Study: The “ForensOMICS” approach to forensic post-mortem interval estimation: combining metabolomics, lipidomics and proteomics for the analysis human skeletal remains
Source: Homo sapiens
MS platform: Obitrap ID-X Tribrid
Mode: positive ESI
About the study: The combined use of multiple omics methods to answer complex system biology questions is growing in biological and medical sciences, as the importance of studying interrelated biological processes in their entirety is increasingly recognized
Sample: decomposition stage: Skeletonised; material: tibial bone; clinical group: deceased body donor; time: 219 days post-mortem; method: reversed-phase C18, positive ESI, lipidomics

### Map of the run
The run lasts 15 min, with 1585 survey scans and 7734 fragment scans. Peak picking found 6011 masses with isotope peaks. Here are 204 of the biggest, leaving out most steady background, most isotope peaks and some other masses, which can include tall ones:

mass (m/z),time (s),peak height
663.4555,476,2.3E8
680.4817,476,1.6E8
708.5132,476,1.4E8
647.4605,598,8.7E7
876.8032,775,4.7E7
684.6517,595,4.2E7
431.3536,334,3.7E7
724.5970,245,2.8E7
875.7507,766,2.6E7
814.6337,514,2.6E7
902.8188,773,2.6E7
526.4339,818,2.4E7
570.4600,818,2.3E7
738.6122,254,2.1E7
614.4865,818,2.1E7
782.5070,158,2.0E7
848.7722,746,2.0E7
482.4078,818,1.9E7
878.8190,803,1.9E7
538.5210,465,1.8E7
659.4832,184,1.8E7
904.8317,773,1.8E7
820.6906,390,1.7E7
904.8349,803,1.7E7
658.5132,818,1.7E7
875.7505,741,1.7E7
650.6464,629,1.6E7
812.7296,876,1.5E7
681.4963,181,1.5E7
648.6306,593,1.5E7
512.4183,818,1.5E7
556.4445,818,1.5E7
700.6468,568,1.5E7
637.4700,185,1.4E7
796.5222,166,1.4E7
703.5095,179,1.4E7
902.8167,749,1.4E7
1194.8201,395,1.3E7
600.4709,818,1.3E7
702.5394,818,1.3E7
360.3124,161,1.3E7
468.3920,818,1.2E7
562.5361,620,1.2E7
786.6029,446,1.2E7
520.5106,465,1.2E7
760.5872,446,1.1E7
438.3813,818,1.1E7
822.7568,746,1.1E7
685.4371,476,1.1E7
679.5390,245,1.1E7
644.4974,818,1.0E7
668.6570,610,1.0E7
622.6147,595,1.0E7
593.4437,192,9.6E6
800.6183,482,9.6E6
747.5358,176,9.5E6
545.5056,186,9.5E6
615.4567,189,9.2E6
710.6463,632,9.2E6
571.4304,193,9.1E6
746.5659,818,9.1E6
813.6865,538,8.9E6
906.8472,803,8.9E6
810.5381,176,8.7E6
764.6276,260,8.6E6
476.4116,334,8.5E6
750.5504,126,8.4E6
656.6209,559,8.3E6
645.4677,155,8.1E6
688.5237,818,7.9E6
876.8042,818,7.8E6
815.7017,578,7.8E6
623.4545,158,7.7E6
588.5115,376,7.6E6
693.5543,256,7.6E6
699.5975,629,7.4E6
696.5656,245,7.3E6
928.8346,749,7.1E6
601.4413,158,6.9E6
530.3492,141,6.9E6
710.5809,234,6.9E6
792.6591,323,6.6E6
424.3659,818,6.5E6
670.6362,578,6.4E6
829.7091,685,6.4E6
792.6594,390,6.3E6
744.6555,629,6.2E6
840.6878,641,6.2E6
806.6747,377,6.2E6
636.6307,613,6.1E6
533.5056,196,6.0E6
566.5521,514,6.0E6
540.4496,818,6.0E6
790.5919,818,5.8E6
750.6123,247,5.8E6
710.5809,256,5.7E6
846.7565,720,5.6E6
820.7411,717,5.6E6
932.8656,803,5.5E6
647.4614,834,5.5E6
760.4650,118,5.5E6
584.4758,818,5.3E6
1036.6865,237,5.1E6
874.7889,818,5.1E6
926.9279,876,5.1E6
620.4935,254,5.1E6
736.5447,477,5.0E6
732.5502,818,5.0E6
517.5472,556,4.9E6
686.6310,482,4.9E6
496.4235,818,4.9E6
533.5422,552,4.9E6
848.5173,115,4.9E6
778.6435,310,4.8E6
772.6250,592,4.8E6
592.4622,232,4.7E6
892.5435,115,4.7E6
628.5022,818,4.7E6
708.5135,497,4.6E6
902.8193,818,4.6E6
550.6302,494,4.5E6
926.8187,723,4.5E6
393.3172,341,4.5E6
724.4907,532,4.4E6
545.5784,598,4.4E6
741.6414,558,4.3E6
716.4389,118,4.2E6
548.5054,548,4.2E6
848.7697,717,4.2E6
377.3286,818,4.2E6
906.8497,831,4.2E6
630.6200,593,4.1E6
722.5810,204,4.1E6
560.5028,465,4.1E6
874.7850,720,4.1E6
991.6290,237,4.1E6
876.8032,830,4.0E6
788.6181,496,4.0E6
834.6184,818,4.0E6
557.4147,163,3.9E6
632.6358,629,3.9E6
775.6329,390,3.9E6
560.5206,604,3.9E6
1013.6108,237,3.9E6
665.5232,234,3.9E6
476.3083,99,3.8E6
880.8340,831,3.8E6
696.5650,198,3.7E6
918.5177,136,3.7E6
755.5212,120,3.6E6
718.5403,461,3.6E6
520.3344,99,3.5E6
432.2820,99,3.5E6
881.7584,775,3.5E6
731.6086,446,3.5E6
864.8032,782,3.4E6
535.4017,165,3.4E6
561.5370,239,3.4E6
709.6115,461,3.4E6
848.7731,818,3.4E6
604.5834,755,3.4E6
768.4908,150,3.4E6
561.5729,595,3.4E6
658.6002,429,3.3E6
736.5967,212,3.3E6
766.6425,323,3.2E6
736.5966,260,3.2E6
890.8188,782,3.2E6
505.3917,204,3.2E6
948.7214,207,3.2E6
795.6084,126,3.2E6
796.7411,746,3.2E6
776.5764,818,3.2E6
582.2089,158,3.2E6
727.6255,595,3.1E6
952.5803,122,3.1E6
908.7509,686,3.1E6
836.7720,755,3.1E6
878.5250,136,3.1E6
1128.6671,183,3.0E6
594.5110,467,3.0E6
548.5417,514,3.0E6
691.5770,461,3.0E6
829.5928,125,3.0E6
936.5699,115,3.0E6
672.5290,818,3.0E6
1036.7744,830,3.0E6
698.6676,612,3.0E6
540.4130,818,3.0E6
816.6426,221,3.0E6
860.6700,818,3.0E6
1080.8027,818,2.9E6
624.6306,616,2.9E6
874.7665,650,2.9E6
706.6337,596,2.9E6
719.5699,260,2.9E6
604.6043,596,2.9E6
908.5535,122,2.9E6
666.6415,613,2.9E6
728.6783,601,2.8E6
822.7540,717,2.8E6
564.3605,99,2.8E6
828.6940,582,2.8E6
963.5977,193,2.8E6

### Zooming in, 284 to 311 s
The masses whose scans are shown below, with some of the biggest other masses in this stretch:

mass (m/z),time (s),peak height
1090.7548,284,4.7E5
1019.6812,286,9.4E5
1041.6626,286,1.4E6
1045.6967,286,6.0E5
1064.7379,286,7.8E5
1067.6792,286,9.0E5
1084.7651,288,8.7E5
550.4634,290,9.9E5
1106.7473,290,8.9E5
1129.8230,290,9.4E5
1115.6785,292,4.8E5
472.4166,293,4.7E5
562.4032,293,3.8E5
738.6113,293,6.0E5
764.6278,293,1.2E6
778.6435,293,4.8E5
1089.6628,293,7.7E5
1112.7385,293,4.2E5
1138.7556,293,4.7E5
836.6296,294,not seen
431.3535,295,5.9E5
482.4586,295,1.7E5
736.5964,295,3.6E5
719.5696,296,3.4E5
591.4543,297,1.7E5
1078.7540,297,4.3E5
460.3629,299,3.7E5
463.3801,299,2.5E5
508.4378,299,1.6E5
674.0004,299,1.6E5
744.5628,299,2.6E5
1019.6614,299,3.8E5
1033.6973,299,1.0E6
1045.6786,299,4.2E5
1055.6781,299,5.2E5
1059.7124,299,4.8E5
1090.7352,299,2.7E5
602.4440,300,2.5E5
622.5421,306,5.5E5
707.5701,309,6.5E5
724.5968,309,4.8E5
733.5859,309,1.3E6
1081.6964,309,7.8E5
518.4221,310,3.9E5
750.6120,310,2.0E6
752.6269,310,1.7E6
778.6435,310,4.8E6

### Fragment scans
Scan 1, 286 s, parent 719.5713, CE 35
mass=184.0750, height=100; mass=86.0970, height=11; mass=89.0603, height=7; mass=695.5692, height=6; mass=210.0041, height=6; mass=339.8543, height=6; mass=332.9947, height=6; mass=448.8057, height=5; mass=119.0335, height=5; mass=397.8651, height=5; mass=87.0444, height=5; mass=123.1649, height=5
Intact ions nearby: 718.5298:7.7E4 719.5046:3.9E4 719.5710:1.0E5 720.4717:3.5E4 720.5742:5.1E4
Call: C39H80N2O7P+; most likely C39H79N2O7P as [M+H]+. No structure assigned.
Fragment ions:
184.0750: C12H10NO+
119.0335: C4H7O4+
87.0444: C4H7O2+
86.0970: C5H12N+

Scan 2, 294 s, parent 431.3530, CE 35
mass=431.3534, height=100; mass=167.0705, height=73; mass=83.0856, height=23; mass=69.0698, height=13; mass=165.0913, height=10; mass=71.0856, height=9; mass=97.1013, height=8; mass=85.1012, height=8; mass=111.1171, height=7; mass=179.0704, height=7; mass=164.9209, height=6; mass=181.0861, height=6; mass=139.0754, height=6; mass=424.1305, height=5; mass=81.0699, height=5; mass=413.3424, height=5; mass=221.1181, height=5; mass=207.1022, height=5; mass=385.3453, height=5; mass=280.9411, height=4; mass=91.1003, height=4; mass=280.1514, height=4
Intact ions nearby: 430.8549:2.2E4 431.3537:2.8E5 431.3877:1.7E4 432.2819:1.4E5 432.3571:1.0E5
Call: Composition C28H47O3+; not identified further.
Fragment ions:
431.3534: C28H47O3+ (precursor)
413.3424: C28H45O2+
221.1181: C13H17O3+
207.1022: C12H15O3+
181.0861: C10H13O3+
179.0704: C10H11O3+
167.0705: C9H11O3+
165.0913: C10H13O2+
139.0754: C8H11O2+
111.1171: C8H15+
97.1013: C7H13+
85.1012: C6H13+
83.0856: C6H11+
81.0699: C6H9+
71.0856: C5H11+
69.0698: C5H9+

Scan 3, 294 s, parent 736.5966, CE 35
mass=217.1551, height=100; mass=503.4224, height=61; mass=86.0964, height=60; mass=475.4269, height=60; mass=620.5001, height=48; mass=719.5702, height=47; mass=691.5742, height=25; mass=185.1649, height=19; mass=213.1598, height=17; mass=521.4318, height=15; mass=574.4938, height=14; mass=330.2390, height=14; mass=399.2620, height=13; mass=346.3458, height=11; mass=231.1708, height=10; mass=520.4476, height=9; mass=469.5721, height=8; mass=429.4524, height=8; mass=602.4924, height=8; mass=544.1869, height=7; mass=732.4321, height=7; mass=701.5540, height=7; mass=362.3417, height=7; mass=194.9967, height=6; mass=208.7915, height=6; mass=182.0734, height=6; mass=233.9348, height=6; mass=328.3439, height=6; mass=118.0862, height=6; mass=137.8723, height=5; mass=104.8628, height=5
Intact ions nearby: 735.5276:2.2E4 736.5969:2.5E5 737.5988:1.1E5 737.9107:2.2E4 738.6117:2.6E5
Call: Mass differences fit NH3 to 719.5702, CH3NO to 691.5742. Low-mass fragments fit 118.0862 C5H12NO2+, 86.0964 C5H12N+. Commonly read as 86.0964 (leucine or isoleucine immonium), though other structures fit.

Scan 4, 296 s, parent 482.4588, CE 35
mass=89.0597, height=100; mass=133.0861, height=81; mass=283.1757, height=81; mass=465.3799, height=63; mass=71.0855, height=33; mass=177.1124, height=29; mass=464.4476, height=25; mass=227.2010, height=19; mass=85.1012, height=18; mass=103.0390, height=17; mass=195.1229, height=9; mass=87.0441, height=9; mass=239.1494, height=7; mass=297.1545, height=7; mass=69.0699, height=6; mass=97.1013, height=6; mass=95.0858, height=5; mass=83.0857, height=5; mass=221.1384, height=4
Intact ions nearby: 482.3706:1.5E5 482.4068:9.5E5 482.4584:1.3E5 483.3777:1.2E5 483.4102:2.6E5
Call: Low-mass fragments fit 103.0390 C4H7O3+, 97.1013 C7H13+, 89.0597 C4H9O2+, 87.0441 C4H7O2+, 85.1012 C6H13+, 71.0855 C5H11+, 69.0699 C5H9+. Commonly read as 89.0597 (polyethylene glycol unit), though other structures fit. The spectrum may be mixed.

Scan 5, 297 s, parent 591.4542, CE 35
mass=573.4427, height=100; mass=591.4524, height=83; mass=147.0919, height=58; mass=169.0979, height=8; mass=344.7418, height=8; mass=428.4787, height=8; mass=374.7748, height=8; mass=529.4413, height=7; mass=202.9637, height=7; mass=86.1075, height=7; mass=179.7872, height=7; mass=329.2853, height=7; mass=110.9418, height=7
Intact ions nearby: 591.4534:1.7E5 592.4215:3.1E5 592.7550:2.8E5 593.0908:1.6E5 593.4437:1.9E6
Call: Candidate ion formulas, none certain: C38H59N2O3+, score 0.63. Assuming C38H59N2O3+: fragment formulas: 573.4427 C38H57N2O2+, 329.2853 C23H37O+, 169.0979 C8H13N2O2+, 147.0919 C9H11N2+. Mass differences fit H2O to 573.4427.

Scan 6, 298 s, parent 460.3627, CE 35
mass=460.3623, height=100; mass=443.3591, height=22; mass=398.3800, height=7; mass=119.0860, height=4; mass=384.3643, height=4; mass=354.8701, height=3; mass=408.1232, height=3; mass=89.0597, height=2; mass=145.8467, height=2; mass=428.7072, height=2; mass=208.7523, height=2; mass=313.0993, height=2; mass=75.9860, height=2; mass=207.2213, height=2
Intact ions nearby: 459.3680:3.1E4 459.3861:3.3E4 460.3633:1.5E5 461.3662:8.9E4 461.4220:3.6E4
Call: Low-mass fragments fit 119.0860 C9H11+, 89.0597 C4H9O2+.

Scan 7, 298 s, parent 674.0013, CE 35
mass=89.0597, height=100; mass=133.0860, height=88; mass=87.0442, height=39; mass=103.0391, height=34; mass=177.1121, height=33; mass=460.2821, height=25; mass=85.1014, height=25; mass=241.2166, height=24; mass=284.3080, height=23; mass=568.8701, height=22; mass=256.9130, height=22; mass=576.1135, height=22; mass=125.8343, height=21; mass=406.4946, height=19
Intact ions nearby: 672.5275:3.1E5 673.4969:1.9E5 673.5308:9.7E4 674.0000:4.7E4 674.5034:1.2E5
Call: Low-mass fragments fit 103.0391 C4H7O3+, 89.0597 C4H9O2+, 87.0442 C4H7O2+, 85.1014 C6H13+. Commonly read as 89.0597 (polyethylene glycol unit), though other structures fit. The spectrum may be mixed.

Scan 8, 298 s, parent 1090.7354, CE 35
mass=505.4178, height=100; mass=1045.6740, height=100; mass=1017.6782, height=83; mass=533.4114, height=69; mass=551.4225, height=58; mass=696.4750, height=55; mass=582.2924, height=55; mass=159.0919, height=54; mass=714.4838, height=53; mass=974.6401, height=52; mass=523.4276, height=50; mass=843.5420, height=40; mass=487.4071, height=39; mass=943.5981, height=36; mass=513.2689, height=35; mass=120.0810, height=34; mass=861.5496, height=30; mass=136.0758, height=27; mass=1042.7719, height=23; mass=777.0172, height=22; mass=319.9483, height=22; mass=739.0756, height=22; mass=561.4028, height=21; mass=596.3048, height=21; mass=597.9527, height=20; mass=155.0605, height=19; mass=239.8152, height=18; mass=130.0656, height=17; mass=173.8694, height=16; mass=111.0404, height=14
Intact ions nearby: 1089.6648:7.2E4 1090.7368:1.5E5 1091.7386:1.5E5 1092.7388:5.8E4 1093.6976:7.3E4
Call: Mass differences fit C2H7N to 1045.6740. Low-mass fragments fit 159.0919 C10H11N2+, 136.0758 C8H10NO+, 130.0656 C9H8N+, 120.0810 C8H10N+. Commonly read as 159.0919 (tryptophan immonium), 136.0758 (tyrosine immonium), 130.0656 (indole methylene), though other structures fit.

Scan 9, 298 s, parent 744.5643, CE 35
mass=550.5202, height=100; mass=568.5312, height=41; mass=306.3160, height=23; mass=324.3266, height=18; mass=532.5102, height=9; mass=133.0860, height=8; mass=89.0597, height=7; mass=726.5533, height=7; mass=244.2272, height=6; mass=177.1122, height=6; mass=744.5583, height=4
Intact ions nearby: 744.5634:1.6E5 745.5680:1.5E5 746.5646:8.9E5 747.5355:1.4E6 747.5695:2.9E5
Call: C41H78NO10+; most likely C41H77NO10 as [M+H]+. No structure assigned.
Ranked candidates for C41H77NO10 [M+H]+:
0.50 CCCCCCCCCCCCC(O)C(=O)NC(COC1OC(C(=O)O)C(O)C(O)C1O)C(O)CCCCCCCCCC1CC1CCCCCC
0.50 none of these
Fragment ions:
744.5583: C41H78NO10+ (precursor)
726.5533: C41H76NO9+
568.5312: C35H70NO4+
550.5202: C35H68NO3+
532.5102: C35H66NO2+
324.3266: C21H42NO+
306.3160: C21H40N+
244.2272: C14H30NO2+

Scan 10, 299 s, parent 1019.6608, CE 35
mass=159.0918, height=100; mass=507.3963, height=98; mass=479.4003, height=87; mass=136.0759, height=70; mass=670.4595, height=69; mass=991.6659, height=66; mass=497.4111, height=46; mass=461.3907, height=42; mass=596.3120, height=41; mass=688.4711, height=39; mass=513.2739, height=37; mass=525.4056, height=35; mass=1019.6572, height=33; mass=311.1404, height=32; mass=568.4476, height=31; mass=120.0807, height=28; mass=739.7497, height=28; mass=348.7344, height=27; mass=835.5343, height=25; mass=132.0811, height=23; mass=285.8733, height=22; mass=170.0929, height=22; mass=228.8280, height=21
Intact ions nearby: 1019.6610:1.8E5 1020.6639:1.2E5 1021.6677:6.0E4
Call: Mass differences fit CO to 991.6659. Low-mass fragments fit 170.0929 C7H12N3O2+, 159.0918 C10H11N2+, 136.0759 C8H10NO+, 132.0811 C9H10N+, 120.0807 C8H10N+. Commonly read as 159.0918 (tryptophan immonium), 136.0759 (tyrosine immonium), 120.0807 (phenylalanine immonium), though other structures fit.

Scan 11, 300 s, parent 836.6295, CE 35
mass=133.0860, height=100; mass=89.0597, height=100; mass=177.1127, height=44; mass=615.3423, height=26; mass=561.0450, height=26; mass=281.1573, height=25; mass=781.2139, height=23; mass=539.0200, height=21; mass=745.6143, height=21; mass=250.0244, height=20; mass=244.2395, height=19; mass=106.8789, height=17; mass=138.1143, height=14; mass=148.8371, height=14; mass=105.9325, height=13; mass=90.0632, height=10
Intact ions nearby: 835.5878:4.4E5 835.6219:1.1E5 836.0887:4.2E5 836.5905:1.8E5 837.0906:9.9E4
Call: Low-mass fragments fit 89.0597 C4H9O2+. Commonly read as 89.0597 (polyethylene glycol unit), though other structures fit.

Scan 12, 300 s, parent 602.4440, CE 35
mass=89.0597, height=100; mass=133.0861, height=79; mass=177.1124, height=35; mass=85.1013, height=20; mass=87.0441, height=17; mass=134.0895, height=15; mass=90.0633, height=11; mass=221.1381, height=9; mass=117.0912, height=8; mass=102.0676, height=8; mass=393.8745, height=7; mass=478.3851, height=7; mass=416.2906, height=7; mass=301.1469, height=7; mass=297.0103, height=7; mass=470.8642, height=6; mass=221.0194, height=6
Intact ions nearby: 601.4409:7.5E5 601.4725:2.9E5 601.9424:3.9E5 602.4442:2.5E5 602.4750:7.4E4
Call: Low-mass fragments fit 117.0912 C6H13O2+, 89.0597 C4H9O2+, 87.0441 C4H7O2+, 85.1013 C6H13+. Commonly read as 89.0597 (polyethylene glycol unit), though other structures fit. The spectrum may be mixed.

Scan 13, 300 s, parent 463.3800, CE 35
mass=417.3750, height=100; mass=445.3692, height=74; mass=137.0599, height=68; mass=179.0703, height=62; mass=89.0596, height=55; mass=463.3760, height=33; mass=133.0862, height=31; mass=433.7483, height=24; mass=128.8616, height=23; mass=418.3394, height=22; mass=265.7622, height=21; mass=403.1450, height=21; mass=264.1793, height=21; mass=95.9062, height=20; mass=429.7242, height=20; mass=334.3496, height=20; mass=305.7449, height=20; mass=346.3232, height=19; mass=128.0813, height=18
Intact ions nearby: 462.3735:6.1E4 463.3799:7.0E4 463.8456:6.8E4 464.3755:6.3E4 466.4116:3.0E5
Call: Composition C29H51O4+; not identified further. A better scan would help confirm this.

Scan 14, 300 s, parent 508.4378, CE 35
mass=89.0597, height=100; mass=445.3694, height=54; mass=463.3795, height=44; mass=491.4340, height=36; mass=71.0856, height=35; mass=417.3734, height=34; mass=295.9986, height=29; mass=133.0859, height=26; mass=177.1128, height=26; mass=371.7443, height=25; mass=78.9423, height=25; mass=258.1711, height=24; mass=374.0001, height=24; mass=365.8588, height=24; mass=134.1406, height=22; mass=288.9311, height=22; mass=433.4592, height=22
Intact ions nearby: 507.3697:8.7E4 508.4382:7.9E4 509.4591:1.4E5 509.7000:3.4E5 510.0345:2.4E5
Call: Tentative composition C31H58NO4+. A better scan would help confirm this.
Fragment ions:
491.4340: C31H57NO3+•
463.3795: C29H51O4+
445.3694: C29H49O3+
417.3734: C28H49O2+
258.1711: C13H24NO4+
71.0856: C5H11+

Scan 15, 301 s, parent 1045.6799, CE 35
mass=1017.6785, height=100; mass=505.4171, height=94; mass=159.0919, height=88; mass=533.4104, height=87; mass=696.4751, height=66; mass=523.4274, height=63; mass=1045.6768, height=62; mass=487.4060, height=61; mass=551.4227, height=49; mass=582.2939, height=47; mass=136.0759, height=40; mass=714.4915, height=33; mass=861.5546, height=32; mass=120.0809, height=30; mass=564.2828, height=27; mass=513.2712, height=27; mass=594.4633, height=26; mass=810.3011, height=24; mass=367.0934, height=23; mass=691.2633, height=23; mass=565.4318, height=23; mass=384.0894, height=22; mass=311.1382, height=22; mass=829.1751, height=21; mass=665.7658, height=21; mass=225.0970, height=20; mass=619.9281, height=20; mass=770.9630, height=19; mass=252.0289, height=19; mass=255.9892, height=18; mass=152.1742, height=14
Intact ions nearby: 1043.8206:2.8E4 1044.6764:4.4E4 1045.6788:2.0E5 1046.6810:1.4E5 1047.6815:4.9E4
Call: Low-mass fragments fit 159.0919 C10H11N2+, 136.0759 C8H10NO+, 120.0809 C8H10N+. Commonly read as 159.0919 (tryptophan immonium), 136.0759 (tyrosine immonium), 120.0809 (phenylalanine immonium), though other structures fit.

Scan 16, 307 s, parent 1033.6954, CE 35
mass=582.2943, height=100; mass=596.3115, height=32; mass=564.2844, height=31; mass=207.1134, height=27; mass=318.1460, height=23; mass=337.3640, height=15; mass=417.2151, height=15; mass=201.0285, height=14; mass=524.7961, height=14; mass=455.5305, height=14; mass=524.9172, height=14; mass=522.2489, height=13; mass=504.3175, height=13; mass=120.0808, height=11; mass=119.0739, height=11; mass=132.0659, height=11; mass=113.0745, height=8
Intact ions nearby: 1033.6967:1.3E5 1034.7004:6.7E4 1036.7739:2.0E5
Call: Low-mass fragments fit 132.0659 C5H10NO3+, 120.0808 C8H10N+.

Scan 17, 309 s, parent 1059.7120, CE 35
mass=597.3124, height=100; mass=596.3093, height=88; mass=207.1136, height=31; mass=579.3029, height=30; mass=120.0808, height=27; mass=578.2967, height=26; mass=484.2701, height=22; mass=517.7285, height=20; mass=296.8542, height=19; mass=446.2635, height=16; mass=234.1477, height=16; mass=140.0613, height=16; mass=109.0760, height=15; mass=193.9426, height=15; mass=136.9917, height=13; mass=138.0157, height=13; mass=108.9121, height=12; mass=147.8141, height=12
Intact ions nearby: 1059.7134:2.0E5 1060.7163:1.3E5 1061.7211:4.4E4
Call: Low-mass fragments fit 120.0808 C8H10N+, 109.0760 C6H9N2+. Commonly read as 120.0808 (phenylalanine immonium), though other structures fit.

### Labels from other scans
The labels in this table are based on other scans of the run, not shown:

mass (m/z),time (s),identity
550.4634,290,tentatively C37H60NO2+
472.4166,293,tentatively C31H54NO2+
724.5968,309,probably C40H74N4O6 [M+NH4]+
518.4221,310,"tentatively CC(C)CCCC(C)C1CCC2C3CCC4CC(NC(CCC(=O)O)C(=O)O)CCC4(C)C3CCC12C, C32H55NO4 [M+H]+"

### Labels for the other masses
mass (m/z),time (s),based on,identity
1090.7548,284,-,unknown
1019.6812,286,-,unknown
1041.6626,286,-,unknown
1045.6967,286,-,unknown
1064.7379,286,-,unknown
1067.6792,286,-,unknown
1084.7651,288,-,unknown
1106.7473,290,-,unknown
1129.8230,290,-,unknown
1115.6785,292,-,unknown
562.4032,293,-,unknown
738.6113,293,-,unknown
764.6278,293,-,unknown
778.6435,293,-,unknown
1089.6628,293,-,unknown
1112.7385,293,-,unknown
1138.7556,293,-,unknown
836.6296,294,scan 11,unknown
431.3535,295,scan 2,C28H47O3+
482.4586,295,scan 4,unknown
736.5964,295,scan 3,unknown
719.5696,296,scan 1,probably C39H79N2O7P [M+H]+
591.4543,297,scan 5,unknown
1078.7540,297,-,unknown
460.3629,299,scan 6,unknown
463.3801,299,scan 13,probably C29H51O4+
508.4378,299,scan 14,tentatively C31H58NO4+
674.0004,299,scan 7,unknown
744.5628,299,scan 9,probably C41H77NO10 [M+H]+
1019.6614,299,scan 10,unknown
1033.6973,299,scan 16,unknown
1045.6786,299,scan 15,unknown
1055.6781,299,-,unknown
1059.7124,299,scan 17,unknown
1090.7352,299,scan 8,unknown
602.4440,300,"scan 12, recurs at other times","unknown (perhaps background, or a peak's tail)"
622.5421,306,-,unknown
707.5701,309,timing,probably [M+H]+ of the molecule that gives 724.5968 (C40H74N4O6)
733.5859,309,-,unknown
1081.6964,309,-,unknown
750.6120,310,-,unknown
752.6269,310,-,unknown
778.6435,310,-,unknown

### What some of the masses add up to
- At 309 s, 2 masses probably come from one molecule, C40H74N4O6: 724.5968 [M+NH4]+ and 707.5701 [M+H]+.